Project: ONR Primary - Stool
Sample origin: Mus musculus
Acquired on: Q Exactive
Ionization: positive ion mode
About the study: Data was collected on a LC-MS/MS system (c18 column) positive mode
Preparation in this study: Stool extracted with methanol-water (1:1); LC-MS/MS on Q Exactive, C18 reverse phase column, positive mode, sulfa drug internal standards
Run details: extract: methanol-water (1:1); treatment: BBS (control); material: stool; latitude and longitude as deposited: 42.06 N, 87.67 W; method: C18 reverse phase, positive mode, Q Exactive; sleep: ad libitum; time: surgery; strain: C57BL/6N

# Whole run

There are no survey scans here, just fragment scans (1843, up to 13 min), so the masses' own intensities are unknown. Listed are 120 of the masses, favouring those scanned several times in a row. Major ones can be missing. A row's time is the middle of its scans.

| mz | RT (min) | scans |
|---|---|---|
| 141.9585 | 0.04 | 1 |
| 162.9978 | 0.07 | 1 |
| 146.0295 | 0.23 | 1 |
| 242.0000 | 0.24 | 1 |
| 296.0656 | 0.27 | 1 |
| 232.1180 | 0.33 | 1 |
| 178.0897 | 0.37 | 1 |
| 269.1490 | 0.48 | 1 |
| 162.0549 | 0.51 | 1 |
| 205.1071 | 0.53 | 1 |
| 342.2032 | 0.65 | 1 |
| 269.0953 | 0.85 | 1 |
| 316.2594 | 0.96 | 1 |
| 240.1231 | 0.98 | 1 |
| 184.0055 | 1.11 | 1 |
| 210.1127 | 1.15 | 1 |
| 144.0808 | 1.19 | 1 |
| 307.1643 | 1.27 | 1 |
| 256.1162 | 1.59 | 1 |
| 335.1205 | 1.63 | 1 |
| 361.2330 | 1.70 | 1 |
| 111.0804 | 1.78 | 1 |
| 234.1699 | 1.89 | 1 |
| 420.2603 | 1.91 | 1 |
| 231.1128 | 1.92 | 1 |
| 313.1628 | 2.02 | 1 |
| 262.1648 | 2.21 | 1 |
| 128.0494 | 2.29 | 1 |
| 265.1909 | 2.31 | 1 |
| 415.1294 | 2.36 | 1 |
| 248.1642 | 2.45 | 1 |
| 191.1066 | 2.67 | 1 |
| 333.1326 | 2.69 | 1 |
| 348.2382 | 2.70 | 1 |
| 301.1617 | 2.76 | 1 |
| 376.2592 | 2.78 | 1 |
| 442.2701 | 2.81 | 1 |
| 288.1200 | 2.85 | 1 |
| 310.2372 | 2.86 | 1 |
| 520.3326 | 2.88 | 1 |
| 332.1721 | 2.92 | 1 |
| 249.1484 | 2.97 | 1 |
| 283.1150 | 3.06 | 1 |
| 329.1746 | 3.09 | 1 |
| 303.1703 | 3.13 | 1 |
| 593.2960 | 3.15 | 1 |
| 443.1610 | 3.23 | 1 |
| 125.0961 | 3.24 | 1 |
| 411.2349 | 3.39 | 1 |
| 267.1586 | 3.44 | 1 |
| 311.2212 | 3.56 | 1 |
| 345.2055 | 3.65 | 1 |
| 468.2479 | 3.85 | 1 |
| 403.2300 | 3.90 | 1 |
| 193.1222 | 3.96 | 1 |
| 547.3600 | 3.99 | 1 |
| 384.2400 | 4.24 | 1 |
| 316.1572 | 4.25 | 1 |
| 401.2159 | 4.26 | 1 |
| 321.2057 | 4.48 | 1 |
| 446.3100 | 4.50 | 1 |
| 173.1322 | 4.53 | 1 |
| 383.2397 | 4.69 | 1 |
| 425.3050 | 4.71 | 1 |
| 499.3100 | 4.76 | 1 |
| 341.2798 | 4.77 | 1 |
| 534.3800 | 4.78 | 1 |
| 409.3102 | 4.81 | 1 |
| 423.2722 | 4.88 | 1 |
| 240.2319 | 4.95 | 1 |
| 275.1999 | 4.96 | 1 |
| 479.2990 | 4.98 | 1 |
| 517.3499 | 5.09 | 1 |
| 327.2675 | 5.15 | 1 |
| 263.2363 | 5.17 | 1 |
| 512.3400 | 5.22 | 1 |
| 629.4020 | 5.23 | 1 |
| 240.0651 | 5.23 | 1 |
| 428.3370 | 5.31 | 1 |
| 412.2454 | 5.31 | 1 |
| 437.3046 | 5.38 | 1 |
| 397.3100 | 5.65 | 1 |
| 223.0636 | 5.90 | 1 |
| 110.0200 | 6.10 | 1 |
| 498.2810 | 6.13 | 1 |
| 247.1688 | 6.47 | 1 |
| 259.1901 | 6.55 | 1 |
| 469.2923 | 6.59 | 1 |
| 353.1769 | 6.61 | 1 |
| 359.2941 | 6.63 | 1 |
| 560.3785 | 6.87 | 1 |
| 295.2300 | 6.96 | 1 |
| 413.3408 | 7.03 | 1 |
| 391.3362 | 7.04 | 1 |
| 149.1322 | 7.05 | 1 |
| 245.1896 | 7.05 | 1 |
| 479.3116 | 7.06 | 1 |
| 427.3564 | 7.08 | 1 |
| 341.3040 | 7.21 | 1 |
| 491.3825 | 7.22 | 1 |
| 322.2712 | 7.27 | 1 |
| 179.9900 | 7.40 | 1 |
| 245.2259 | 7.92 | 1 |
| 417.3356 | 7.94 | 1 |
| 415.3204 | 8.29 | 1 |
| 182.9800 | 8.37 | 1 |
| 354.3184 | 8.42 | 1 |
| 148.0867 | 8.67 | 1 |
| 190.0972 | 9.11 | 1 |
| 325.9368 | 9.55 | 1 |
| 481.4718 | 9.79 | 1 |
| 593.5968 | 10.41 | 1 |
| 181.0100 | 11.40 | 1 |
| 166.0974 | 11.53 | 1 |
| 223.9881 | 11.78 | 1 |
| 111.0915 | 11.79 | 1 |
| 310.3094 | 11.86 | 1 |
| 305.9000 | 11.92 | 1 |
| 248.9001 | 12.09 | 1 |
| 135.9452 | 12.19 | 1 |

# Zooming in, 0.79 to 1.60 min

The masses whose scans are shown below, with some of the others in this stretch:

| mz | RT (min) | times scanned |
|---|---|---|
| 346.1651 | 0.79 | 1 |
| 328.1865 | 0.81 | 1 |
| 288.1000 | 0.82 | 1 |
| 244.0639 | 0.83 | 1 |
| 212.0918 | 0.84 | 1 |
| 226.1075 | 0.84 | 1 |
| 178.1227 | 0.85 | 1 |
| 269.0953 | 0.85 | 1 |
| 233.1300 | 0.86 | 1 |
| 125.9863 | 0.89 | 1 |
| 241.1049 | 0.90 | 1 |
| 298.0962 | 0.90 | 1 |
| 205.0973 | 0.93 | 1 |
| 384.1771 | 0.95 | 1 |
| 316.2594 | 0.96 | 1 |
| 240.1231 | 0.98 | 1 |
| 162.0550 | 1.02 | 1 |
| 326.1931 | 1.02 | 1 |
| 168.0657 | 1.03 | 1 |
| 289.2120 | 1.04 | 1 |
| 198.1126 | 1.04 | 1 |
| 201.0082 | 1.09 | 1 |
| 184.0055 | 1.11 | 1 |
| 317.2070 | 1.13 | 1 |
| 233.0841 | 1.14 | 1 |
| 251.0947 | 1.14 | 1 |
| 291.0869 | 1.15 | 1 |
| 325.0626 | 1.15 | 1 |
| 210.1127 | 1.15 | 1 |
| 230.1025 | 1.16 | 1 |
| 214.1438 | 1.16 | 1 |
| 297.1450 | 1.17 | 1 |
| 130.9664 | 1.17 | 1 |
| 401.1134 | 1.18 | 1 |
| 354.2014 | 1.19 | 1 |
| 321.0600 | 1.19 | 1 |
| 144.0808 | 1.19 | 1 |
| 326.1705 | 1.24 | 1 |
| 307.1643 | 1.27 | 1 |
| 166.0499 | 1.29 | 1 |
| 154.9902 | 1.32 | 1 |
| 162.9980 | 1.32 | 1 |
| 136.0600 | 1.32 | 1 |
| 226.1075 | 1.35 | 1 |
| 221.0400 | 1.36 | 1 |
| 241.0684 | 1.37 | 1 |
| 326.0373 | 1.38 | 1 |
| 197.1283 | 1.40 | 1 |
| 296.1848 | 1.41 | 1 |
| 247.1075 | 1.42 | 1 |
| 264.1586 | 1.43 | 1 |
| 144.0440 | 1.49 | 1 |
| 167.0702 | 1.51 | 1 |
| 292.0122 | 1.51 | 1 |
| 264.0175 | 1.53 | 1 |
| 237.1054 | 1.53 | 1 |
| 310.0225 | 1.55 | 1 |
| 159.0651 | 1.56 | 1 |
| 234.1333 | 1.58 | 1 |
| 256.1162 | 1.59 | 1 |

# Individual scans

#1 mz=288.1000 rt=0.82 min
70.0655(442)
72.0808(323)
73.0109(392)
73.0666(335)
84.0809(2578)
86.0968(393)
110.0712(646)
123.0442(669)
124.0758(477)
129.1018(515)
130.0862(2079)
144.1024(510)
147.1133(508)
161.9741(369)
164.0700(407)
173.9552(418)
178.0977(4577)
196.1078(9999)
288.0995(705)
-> Fragments with one fitting formula: 144.1024 C7H14NO2+, 130.0862 C6H12NO2+, 123.0442 C7H7O2+, 110.0712 C5H8N3+, 84.0809 C5H10N+. Commonly read as 84.0809 (lysine or pipecolate immonium), though other structures fit. Ranked ion formulas (unconfirmed): C11H18N3O4S+ 0.15.

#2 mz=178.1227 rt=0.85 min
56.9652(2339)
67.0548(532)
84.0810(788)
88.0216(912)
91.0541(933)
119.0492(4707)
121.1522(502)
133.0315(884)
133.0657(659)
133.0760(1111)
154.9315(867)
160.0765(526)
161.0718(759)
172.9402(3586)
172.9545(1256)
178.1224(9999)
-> Ion C11H16NO+, likely [M+H]+ of C11H15NO; structure open.

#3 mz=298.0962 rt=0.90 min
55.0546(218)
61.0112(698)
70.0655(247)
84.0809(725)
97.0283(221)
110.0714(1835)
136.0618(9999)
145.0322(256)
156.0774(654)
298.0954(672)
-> C11H15N5O3S, seen as [M+H]+; assigned to 5'-methylthioadenosine, CSCC1OC(n2cnc3c(N)ncnc32)C(O)C1O. Confidence 0.92. Class: 5'-deoxyribonucleosides.
Annotated peaks: m/z 298.0954 C11H16N5O3S+ precursor; m/z 156.0774 C6H10N3O2+; m/z 136.0618 C5H6N5+ protonated adenine; m/z 110.0714 C5H8N3+; m/z 84.0809 C5H10N+; m/z 61.0112 C2H5S+
Candidates for C11H15N5O3S [M+H]+, with the chance of each: 5'-methylthioadenosine, CSCC1OC(n2cnc3c(N)ncnc32)C(O)C1O 0.92; none of these 0.08

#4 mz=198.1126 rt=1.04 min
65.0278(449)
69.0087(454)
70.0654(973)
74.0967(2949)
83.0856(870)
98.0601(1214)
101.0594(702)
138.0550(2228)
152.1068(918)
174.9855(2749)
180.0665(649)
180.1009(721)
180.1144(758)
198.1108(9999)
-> Mass differences fit CH2O2 to 152.1068. Fragments with one fitting formula: 152.1068 C9H14NO+, 138.0550 C7H8NO2+, 98.0601 C5H8NO+, 83.0856 C6H11+, 74.0967 C4H12N+, 70.0654 C4H8N+. Commonly read as 70.0654 (proline immonium), though other structures fit.

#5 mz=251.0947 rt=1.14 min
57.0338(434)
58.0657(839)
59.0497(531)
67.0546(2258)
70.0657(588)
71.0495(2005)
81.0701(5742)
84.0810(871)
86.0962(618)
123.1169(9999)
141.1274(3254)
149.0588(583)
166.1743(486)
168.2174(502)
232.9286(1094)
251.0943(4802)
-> Fragments with one fitting formula: 141.1274 C9H17O+, 123.1169 C9H15+, 86.0962 C5H12N+, 84.0810 C5H10N+, 81.0701 C6H9+, 71.0495 C4H7O+, 70.0657 C4H8N+, 67.0546 C5H7+, 59.0497 C3H7O+, 58.0657 C3H8N+. Ranked ion formulas (unconfirmed): C10H19O5S+ 0.38.

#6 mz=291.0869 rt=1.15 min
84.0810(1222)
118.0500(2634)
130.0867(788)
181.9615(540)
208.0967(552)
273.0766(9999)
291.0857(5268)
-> Mass differences fit H2O to 273.0766. Fragments with one fitting formula: 130.0867 C6H12NO2+, 118.0500 C4H8NO3+, 84.0810 C5H10N+. Ranked ion formulas (unconfirmed): C13H17ClN2NaO2+ 0.16.

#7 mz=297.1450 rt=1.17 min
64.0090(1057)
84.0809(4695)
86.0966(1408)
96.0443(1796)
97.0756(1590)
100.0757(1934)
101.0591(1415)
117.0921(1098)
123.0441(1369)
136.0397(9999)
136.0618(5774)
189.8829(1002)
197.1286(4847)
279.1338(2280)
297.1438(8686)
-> Mass differences fit H2O to 279.1338. Fragments with one fitting formula: 136.0618 C5H6N5+, 123.0441 C7H7O2+, 100.0757 C5H10NO+, 97.0756 C5H9N2+, 96.0443 C5H6NO+, 86.0966 C5H12N+, 84.0809 C5H10N+. Commonly read as 136.0618 (protonated adenine), 84.0809 (lysine or pipecolate immonium), though other structures fit.

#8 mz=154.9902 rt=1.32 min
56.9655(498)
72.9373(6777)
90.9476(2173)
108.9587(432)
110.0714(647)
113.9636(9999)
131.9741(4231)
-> Likely inorganic or metal-containing ion. Confidence 0.80.

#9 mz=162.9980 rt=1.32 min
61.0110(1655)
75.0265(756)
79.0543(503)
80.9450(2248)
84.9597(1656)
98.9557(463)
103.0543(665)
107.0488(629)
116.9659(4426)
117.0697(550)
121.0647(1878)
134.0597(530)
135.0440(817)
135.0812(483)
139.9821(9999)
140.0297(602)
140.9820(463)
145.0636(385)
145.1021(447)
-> Likely inorganic or metal-containing ion. Confidence 0.80.

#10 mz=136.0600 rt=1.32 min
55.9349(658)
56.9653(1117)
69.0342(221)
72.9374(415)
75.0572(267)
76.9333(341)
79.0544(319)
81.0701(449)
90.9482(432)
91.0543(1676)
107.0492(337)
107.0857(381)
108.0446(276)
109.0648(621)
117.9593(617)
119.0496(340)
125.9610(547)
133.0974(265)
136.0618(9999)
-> Unassigned.

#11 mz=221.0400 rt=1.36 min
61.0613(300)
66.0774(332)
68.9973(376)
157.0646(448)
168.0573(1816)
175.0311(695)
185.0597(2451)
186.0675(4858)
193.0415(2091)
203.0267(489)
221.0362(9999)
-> Likely calcium adduct ion: CaC11H14Cl+. Confidence 0.57.

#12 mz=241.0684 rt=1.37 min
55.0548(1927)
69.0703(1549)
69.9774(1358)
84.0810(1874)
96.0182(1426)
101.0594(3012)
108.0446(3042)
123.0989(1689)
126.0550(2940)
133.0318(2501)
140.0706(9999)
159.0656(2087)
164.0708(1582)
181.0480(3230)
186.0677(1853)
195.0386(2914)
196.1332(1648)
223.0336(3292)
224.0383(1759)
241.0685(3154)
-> Mass differences fit C2H4O2 to 181.0480. Fragments with one fitting formula: 108.0446 C6H6NO+, 101.0594 C5H9O2+, 69.0703 C5H9+, 55.0548 C4H7+.

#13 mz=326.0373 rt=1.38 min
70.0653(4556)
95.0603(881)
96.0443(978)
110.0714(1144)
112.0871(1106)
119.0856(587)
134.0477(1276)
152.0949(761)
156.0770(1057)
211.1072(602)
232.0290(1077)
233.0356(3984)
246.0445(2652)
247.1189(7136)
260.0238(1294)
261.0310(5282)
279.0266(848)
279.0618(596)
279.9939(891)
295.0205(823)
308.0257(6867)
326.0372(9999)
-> Ion formula C11H12N5O3S2+; adduct and structure open. Confidence 0.94.
Annotated peaks: m/z 326.0372 C11H12N5O3S2+ precursor; m/z 308.0257 C11H10N5O2S2+ loss of H2O; m/z 261.0310 C10H7N5O2S+•; m/z 260.0238 C10H6N5O2S+; m/z 246.0445 C10H8N5OS+ loss of CH4O2S; m/z 233.0356 C9H7N5OS+•; m/z 232.0290 C9H6N5OS+ loss of C2H6O2S; m/z 152.0949 C8H12N2O+•; m/z 134.0477 C7H6N2O+•; m/z 110.0714 C5H8N3+; m/z 96.0443 C5H6NO+; m/z 95.0603 C5H7N2+; m/z 70.0653 C4H8N+

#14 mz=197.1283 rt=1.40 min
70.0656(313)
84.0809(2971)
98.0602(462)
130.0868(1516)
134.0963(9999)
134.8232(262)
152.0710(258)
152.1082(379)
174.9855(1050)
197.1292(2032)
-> Likely alpha-Amino-1H-pyrrole-1-hexanoic acid, NC(CCCCn1cccc1)C(=O)O (C10H16N2O2, [M+H]+). Confidence 0.72.
Annotated peaks: m/z 197.1292 C10H17N2O2+ precursor; m/z 134.0963 C9H12N+ loss of CH5NO2; m/z 130.0868 C6H12NO2+ from *CCCCC(N)C(=O)O; m/z 98.0602 C5H8NO+ loss of C5H9NO; m/z 84.0809 C5H10N+
Candidates for C10H16N2O2 [M+H]+, with the chance of each: alpha-Amino-1H-pyrrole-1-hexanoic acid, NC(CCCCn1cccc1)C(=O)O 0.72; none of these 0.28

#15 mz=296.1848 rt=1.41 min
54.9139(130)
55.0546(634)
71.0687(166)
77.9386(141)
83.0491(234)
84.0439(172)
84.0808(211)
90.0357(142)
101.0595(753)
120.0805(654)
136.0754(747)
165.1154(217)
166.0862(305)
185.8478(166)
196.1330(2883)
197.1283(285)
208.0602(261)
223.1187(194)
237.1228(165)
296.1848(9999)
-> Best ion formula, uncertain: C16H26NO4+. This scan alone may not settle the call. Confidence 0.90.
Annotated peaks: m/z 296.1848 C16H26NO4+ precursor; m/z 196.1330 C11H18NO2+; m/z 166.0862 C9H12NO2+; m/z 136.0754 C8H10NO+; m/z 120.0805 C8H10N+; m/z 101.0595 C5H9O2+; m/z 84.0808 C5H10N+; m/z 84.0439 C4H6NO+; m/z 83.0491 C5H7O+; m/z 55.0546 C4H7+

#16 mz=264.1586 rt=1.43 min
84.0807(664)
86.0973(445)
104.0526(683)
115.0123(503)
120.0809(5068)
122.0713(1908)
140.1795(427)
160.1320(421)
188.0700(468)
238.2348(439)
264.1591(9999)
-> Fragments with one fitting formula: 120.0809 C8H10N+, 84.0807 C5H10N+. Commonly read as 120.0809 (phenylalanine immonium), though other structures fit.

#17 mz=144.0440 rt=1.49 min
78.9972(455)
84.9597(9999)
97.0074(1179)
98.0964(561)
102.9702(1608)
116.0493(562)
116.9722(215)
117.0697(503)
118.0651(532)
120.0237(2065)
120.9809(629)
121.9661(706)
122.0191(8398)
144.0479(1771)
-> Best ion formula, uncertain: C9H6NO+. This scan alone may not settle the call. Much of the strong signal is not assigned to this ion.

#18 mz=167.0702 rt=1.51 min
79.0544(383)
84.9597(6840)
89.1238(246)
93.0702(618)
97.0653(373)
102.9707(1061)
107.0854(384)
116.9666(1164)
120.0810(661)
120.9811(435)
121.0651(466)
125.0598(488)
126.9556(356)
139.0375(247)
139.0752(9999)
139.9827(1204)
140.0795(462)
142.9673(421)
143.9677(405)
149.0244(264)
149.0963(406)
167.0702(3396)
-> Best ion formula, uncertain: C9H11O3+.

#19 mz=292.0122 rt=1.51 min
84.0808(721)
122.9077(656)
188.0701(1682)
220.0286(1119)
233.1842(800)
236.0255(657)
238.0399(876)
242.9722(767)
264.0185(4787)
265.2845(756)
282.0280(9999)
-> Mass differences fit CO to 264.0185. Fragments with one fitting formula: 84.0808 C5H10N+.

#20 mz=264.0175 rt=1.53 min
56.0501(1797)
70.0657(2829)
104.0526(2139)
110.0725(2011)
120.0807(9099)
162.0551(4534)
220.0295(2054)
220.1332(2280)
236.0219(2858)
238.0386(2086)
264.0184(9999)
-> Mass differences fit CO to 236.0219. Fragments with one fitting formula: 70.0657 C4H8N+, 56.0501 C3H6N+. Commonly read as 70.0657 (proline immonium), though other structures fit.

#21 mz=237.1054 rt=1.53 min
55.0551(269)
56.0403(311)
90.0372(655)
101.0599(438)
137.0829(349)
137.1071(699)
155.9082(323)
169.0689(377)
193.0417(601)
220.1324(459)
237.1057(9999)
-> [M+H]+ of C12H16N2OS; best candidate, uncertain: 4-(5,6-dihydro-4H-1,3-thiazin-2-ylamino)-3,5-dimethylphenol, Cc1cc(O)cc(C)c1NC1=NCCCS1. Confidence 0.65.
Annotated peaks: m/z 237.1057 C12H17N2OS+ precursor; m/z 169.0689 C9H13OS+ loss of C3H4N2; m/z 137.1071 C8H13N2+ loss of C4H4OS; m/z 137.0829 C8H11NO+•; m/z 90.0372 C3H8NS+; m/z 55.0551 C4H7+
Candidates for C12H16N2OS [M+H]+, with the chance of each: 4-(5,6-dihydro-4H-1,3-thiazin-2-ylamino)-3,5-dimethylphenol, Cc1cc(O)cc(C)c1NC1=NCCCS1 0.65; none of these 0.35

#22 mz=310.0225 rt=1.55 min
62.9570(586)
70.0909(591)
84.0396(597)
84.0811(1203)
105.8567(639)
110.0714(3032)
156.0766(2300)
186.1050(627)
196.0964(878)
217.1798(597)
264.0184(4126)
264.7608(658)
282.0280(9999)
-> Mass differences fit CO to 282.0280, CH2O2 to 264.0184. Fragments with one fitting formula: 84.0811 C5H10N+.

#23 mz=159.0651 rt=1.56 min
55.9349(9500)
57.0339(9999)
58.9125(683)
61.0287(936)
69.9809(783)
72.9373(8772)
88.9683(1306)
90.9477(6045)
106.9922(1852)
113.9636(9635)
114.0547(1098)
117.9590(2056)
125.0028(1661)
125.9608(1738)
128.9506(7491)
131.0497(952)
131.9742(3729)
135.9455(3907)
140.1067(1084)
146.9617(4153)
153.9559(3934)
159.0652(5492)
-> Best ion formula, uncertain: C7H11O4+. This scan alone may not settle the call. Much of the strong signal is not assigned to this ion.

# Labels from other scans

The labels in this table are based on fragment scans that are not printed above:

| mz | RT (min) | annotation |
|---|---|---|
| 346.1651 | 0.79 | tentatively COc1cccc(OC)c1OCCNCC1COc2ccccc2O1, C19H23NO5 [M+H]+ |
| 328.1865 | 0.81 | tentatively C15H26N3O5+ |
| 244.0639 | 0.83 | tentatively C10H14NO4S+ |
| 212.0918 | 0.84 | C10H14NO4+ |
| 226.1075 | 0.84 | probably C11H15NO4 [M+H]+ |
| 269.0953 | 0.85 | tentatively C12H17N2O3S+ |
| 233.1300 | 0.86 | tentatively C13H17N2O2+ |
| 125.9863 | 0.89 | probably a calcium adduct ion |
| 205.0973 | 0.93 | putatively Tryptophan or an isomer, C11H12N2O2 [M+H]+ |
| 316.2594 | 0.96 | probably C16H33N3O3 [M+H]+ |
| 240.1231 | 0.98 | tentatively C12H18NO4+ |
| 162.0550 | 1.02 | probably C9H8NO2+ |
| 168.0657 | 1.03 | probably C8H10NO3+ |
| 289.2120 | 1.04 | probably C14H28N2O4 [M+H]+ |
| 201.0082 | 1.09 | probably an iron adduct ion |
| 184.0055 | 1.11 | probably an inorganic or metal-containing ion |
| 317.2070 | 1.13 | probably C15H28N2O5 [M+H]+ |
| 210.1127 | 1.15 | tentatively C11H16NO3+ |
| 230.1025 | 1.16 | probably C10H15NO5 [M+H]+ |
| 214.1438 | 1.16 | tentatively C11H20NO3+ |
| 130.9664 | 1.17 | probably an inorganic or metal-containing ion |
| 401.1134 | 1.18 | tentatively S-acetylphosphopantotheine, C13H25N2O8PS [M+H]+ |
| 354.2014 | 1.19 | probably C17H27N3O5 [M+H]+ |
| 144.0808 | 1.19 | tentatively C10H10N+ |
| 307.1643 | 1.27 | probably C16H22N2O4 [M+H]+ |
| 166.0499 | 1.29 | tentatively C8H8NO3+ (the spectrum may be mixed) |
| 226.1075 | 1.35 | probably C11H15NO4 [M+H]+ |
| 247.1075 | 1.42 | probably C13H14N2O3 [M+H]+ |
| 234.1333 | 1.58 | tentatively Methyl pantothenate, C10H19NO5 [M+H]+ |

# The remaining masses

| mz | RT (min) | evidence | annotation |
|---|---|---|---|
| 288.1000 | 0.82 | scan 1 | not assigned |
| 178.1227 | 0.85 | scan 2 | probably C11H15NO [M+H]+ |
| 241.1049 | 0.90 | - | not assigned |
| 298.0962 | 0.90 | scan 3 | 5'-methylthioadenosine, C11H15N5O3S [M+H]+ |
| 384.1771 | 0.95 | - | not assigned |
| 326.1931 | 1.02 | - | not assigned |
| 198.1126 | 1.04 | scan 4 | not assigned |
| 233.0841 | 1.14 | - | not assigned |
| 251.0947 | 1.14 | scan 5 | not assigned |
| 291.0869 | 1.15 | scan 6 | not assigned |
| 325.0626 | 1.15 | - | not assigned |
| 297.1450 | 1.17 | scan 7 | not assigned |
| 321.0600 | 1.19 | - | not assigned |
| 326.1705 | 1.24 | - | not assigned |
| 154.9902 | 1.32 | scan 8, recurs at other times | probably an inorganic or metal-containing ion (perhaps background, or a peak's tail) |
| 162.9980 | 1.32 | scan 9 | probably an inorganic or metal-containing ion |
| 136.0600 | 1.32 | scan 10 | not assigned |
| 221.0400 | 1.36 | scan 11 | probably a calcium adduct ion |
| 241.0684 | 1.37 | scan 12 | not assigned |
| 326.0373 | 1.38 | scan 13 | C11H12N5O3S2+ |
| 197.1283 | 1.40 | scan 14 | likely alpha-Amino-1H-pyrrole-1-hexanoic acid, C10H16N2O2 [M+H]+ |
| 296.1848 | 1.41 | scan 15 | tentatively C16H26NO4+ |
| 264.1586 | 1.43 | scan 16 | not assigned |
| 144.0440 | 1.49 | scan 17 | tentatively C9H6NO+ (the spectrum may be mixed) |
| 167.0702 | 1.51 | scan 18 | tentatively C9H11O3+ |
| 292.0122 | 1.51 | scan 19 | not assigned |
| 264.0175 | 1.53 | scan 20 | not assigned |
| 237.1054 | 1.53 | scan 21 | tentatively 4-(5,6-dihydro-4H-1,3-thiazin-2-ylamino)-3,5-dimethylphenol, C12H16N2OS [M+H]+ |
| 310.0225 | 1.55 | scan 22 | not assigned |
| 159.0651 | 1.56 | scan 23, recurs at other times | tentatively C7H11O4+ (the spectrum may be mixed) (perhaps background, or a peak's tail) |
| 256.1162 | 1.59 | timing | probably [M+Na]+ of the molecule that gives 234.1333 (tentatively Methyl pantothenate) |

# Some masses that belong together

- At 1.58 min, 2 masses probably come from one molecule, tentatively Methyl pantothenate (C10H19NO5): 234.1333 [M+H]+ and 256.1162 [M+Na]+.